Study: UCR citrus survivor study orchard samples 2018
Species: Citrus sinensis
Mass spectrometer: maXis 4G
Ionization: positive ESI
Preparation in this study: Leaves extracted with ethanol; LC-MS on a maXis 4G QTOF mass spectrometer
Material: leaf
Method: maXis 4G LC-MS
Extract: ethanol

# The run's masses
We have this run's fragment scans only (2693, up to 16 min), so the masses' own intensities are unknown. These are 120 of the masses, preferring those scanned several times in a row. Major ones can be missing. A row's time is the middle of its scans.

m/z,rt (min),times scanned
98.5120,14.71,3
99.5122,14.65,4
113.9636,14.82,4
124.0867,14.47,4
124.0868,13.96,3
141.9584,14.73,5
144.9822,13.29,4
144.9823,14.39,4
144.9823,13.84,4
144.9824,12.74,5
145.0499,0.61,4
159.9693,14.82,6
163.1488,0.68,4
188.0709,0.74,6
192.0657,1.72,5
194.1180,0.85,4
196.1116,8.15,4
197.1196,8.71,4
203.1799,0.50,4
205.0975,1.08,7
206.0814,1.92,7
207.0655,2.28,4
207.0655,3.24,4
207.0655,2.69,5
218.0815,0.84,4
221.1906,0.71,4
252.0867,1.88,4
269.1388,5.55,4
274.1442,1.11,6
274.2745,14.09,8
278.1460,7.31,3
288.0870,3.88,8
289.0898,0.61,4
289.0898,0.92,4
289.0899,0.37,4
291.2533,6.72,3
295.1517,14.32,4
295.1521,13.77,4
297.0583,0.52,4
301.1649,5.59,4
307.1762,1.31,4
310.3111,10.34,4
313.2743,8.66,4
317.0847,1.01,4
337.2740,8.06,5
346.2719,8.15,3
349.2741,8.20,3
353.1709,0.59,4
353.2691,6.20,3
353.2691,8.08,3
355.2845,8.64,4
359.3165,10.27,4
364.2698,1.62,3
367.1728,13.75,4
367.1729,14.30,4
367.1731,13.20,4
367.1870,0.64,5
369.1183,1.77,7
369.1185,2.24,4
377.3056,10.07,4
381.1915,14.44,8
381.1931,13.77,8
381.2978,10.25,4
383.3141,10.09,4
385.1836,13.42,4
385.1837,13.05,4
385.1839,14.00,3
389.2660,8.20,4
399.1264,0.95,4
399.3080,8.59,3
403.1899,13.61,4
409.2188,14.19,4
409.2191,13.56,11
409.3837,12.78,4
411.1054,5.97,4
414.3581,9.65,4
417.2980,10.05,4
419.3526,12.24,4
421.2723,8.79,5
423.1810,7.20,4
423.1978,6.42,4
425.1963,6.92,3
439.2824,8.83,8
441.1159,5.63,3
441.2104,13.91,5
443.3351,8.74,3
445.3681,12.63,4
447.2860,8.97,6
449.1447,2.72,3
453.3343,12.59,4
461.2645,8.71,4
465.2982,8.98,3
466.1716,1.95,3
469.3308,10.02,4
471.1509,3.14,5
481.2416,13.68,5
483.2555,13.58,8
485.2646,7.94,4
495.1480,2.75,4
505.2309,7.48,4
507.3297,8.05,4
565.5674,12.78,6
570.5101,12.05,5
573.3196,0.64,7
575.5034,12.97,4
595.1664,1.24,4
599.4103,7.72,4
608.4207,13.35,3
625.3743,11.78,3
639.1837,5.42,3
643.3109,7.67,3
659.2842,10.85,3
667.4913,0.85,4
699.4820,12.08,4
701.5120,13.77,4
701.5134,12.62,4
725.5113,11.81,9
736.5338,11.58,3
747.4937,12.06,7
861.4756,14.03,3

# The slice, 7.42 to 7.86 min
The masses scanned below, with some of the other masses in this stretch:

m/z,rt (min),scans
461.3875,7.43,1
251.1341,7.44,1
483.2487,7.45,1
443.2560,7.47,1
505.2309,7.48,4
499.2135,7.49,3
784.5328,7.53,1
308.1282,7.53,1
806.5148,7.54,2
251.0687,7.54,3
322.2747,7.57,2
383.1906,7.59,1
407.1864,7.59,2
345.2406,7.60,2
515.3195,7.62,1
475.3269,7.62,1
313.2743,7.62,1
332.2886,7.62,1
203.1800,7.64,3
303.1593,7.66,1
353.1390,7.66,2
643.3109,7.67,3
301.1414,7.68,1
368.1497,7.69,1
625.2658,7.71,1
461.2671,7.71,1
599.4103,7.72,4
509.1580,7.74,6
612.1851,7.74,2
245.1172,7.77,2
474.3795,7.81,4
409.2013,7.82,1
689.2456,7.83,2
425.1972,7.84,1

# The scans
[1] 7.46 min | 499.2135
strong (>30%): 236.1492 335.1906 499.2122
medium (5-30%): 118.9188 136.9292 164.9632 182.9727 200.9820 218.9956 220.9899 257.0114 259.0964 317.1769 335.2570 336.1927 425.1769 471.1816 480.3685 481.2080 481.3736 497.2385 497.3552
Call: Ion formula probably C23H37N2O6P2+. This scan alone may not settle the call.

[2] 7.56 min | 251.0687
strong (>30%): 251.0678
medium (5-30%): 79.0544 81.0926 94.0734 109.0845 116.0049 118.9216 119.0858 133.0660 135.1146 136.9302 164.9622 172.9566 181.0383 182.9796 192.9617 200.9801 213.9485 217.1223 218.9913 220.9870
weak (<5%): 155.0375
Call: Ion formula probably C14H12NaO3+. Another ion of the same compound would help confirm this.

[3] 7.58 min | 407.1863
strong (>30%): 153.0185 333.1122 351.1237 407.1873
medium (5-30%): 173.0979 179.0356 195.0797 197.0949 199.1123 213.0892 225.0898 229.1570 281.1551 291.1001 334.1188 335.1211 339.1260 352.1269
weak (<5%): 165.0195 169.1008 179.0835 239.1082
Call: C25H27O5+; most likely C25H26O5 as [M+H]+. No structure assigned. Estimated probability 0.90. Likely class: Flavonoids.
Annotated peaks:
m/z 407.1873 precursor
m/z 351.1237 C21H19O5+ loss of C4H8
m/z 334.1188 C21H18O4+•
m/z 333.1122 C21H17O4+ loss of C4H10O
m/z 199.1123 C14H15O+
m/z 195.0797 C14H11O+
m/z 169.1008 C13H13+
m/z 153.0185 C7H5O4+
Chance of each structure for C25H26O5 [M+H]+:
Sigmoidin E, CC(C)=CCc1cc(C2CC(=O)c3c(O)cc(O)cc3O2)cc2c1OC(C)(C)C=C2 0.46
other 0.54

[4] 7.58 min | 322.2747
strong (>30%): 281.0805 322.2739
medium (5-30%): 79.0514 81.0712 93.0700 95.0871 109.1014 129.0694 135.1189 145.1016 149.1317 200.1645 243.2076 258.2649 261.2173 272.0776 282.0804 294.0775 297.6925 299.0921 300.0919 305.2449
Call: Ion formula C20H36NO2+; adduct and structure open. Much of the strong signal is not assigned to this ion.

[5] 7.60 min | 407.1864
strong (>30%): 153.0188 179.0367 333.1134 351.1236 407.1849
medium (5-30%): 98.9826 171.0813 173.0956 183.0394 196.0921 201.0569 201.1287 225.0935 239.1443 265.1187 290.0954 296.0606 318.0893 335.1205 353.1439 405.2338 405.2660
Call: C25H27O5+; most likely C25H26O5 as [M+H]+. No structure assigned. Estimated probability 0.70.
Annotated peaks:
m/z 407.1849 precursor
m/z 351.1236 C21H19O5+ loss of C4H8
m/z 333.1134 C21H17O4+ loss of C4H10O
m/z 318.0893 C20H14O4+•
m/z 173.0956 C12H13O+
m/z 171.0813 C12H11O+
m/z 153.0188 C7H5O4+

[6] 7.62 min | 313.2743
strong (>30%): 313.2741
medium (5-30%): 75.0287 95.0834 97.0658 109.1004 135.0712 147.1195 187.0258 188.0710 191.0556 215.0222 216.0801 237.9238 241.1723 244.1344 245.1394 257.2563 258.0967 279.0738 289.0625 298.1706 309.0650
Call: Ion formula probably C19H37O3+. Another ion of the same compound would help confirm this. Much of the strong signal is not assigned to this ion.

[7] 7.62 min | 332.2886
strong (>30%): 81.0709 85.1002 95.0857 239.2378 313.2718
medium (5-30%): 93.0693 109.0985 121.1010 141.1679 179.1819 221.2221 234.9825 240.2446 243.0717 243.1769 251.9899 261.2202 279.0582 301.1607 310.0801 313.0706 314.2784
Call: Losses from the precursor: H2O to 314.2784. Low-mass fragments fit 121.1010 C9H13+, 95.0857 C7H11+, 93.0693 C7H9+. Formula: undetermined. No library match.

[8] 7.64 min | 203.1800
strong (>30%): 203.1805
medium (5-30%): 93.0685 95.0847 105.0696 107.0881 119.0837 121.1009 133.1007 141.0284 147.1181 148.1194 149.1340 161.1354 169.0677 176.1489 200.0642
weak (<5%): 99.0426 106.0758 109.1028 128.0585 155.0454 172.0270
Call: Ion formula C15H23+; adduct and structure open.

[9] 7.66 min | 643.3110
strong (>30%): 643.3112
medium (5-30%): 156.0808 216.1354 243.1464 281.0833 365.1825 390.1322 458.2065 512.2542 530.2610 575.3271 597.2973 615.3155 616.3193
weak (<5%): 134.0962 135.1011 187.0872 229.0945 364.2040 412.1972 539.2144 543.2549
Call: Losses from the precursor: CO to 615.3155. Low-mass fragments fit 156.0808 C11H10N+, 135.1011 C6H15O3+, 134.0962 C9H12N+. Formula: undetermined. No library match.

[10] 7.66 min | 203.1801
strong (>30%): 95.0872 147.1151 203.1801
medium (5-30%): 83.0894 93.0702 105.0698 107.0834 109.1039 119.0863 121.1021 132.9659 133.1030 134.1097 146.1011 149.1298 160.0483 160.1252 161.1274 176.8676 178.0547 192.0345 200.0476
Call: Ion formula C15H23+; adduct and structure open. Much of the strong signal is not assigned to this ion.

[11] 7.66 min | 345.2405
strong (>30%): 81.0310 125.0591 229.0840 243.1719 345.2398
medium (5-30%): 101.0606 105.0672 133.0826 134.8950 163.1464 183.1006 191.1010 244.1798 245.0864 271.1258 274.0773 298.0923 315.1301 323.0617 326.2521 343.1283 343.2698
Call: Ion formula probably C20H34NaO3+.

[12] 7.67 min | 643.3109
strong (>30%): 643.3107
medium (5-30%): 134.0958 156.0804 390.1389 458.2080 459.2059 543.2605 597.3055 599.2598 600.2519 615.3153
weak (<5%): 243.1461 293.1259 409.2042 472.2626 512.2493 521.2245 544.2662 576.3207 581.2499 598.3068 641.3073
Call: Losses from the precursor: CO to 615.3153, CH2O2 to 597.3055. Low-mass fragments fit 156.0804 C11H10N+. Formula: undetermined. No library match.

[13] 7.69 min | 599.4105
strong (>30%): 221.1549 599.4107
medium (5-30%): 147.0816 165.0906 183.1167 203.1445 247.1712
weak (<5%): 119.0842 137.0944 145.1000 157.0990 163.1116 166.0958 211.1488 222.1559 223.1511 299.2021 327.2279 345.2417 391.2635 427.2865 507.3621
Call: Ion formula probably C40H55O4+. This scan alone may not settle the call.

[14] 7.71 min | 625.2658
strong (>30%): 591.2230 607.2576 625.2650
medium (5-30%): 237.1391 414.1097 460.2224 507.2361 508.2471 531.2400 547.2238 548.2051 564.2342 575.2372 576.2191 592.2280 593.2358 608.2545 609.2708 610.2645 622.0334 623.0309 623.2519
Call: Ion formula probably C35H37N4O7+. This scan alone may not settle the call. Estimated probability 0.83.
Annotated peaks:
m/z 625.2650 precursor
m/z 607.2576 C35H35N4O6+ loss of H2O
m/z 591.2230 C34H31N4O6+
m/z 547.2238 C34H31N2O5+ loss of CH6N2O2
m/z 460.2224 C27H30N3O4+ loss of C8H7NO3
m/z 414.1097 C23H16N3O5+
m/z 237.1391 C16H17N2+

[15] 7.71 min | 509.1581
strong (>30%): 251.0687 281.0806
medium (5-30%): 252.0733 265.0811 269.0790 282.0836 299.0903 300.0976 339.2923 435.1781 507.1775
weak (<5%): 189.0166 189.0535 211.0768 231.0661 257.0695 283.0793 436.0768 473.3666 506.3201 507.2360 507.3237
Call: Likely metal adduct ion. Estimated probability 0.55.

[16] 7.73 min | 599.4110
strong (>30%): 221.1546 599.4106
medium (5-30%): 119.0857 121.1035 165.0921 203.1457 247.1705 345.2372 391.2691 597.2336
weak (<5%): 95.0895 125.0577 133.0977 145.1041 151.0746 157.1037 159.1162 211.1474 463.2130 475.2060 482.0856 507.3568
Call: Ion formula probably C40H55O4+.

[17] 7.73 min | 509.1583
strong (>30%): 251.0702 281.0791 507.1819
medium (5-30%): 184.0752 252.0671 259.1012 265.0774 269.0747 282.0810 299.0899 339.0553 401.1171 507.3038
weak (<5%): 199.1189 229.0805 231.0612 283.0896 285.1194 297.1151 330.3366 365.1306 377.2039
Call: Likely metal adduct ion. Estimated probability 0.55.

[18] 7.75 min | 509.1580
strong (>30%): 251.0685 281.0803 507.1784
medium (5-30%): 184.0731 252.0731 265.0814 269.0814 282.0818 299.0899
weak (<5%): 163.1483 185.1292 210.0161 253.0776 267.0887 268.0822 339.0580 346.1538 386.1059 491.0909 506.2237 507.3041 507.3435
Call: Likely metal adduct ion. Estimated probability 0.55.

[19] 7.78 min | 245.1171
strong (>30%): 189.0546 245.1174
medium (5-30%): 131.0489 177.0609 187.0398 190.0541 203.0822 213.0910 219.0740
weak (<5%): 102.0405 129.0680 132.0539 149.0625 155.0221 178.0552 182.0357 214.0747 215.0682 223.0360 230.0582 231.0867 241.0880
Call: [M+H]+ of C15H16O3; best candidate, uncertain: Osthole, COc1ccc2ccc(=O)oc2c1CC=C(C)C. Estimated probability 0.57. Likely class: Coumarins and derivatives.
Annotated peaks:
m/z 245.1174 precursor
m/z 213.0910 C14H13O2+ loss of CH4O
m/z 189.0546 C11H9O3+ loss of C4H8
m/z 187.0398 C11H7O3+ loss of C4H10
m/z 131.0489 C9H7O+ loss of C6H10O2
Chance of each structure for C15H16O3 [M+H]+:
Osthole, COc1ccc2ccc(=O)oc2c1CC=C(C)C 0.57
7-methoxy-8-pent-2-enylchromen-2-one, CCC=CCc1c(OC)ccc2ccc(=O)oc12 0.04
other 0.39

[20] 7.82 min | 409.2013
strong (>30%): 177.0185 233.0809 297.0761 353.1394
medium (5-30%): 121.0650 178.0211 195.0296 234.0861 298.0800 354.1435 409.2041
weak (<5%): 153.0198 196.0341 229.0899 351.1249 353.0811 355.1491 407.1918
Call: [M+H]+ of C25H28O5, probably 6,8-Diprenylnaringenin, CC(C)=CCc1c(O)c(CC=C(C)C)c2c(c1O)C(=O)CC(c1ccc(O)cc1)O2. Estimated probability 0.71. Likely class: Flavonoids.
Annotated peaks:
m/z 409.2041 precursor
m/z 353.1394 C21H21O5+ loss of C4H8
m/z 297.0761 C17H13O5+ loss of C8H16
m/z 233.0809 C13H13O4+ loss of C12H16O
m/z 195.0296 C9H7O5+
m/z 177.0185 C9H5O4+
m/z 121.0650 C8H9O+
Chance of each structure for C25H28O5 [M+H]+:
6,8-Diprenylnaringenin, CC(C)=CCc1c(O)c(CC=C(C)C)c2c(c1O)C(=O)CC(c1ccc(O)cc1)O2 0.71
CC(C)=CCc1c(O)c(CC=C(C)C)c2c(c1O)C(=O)C(c1ccc(O)cc1)CO2 0.06
other 0.23

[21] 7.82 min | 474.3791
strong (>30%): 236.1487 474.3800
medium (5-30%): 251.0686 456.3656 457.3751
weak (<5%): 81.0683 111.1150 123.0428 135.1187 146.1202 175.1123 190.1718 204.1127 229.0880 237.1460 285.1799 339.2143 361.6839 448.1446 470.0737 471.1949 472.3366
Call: Ion formula probably C26H52NO6+. Estimated probability 0.74.
Annotated peaks:
m/z 474.3800 precursor
m/z 236.1487 C10H22NO5+

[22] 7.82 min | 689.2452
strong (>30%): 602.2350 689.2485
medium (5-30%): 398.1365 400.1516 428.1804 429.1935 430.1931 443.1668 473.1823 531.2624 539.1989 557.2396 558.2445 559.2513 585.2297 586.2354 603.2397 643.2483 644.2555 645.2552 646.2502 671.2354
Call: Losses from the precursor: H2O to 671.2354, CO2 to 645.2552. Formula: undetermined. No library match.

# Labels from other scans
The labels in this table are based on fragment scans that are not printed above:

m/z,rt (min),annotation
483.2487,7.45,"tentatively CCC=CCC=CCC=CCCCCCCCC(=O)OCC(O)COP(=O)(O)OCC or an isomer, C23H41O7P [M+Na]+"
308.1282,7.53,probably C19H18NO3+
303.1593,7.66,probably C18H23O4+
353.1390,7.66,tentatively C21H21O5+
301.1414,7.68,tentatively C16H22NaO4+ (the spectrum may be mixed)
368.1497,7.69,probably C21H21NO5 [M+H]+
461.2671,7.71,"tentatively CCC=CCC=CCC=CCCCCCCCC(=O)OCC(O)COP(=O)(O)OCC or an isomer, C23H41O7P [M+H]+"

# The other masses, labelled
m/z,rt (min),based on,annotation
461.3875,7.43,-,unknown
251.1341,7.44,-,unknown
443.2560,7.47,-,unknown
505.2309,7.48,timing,probably [M+2Na-H]+ of the molecule that gives 483.2487 (tentatively CCC=CCC=CCC=CCCCCCCCC(=O)OCC(O)COP(=O)(O)OCC or an isomer)
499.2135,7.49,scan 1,tentatively C23H37N2O6P2+
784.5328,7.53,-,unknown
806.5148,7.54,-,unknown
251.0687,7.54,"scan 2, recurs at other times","tentatively C14H12NaO3+ (perhaps background, or a peak's tail)"
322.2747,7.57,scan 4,probably C20H36NO2+ (the spectrum may be mixed)
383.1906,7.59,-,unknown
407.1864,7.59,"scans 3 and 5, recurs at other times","probably C25H26O5 [M+H]+ (perhaps background, or a peak's tail)"
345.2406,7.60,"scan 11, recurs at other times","tentatively C20H34NaO3+ (perhaps background, or a peak's tail)"
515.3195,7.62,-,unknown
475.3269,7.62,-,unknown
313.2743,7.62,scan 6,tentatively C19H37O3+ (the spectrum may be mixed)
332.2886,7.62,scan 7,unknown
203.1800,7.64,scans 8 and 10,probably C15H23+
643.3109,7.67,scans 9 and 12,unknown
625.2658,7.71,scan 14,tentatively C35H37N4O7+
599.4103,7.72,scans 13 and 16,tentatively C40H55O4+
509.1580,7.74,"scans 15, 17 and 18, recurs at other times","probably a metal adduct ion (perhaps background, or a peak's tail)"
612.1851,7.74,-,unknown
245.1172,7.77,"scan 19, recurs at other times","tentatively Osthole, C15H16O3 [M+H]+ (perhaps background, or a peak's tail)"
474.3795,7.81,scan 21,tentatively C26H52NO6+
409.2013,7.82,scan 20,"likely 6,8-Diprenylnaringenin, C25H28O5 [M+H]+"
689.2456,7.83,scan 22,unknown
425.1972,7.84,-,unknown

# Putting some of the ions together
- At 7.45 min, 2 masses probably come from one molecule, tentatively CCC=CCC=CCC=CCCCCCCCC(=O)OCC(O)COP(=O)(O)OCC or an isomer (C23H41O7P): 483.2487 [M+Na]+ and 505.2309 [M+2Na-H]+.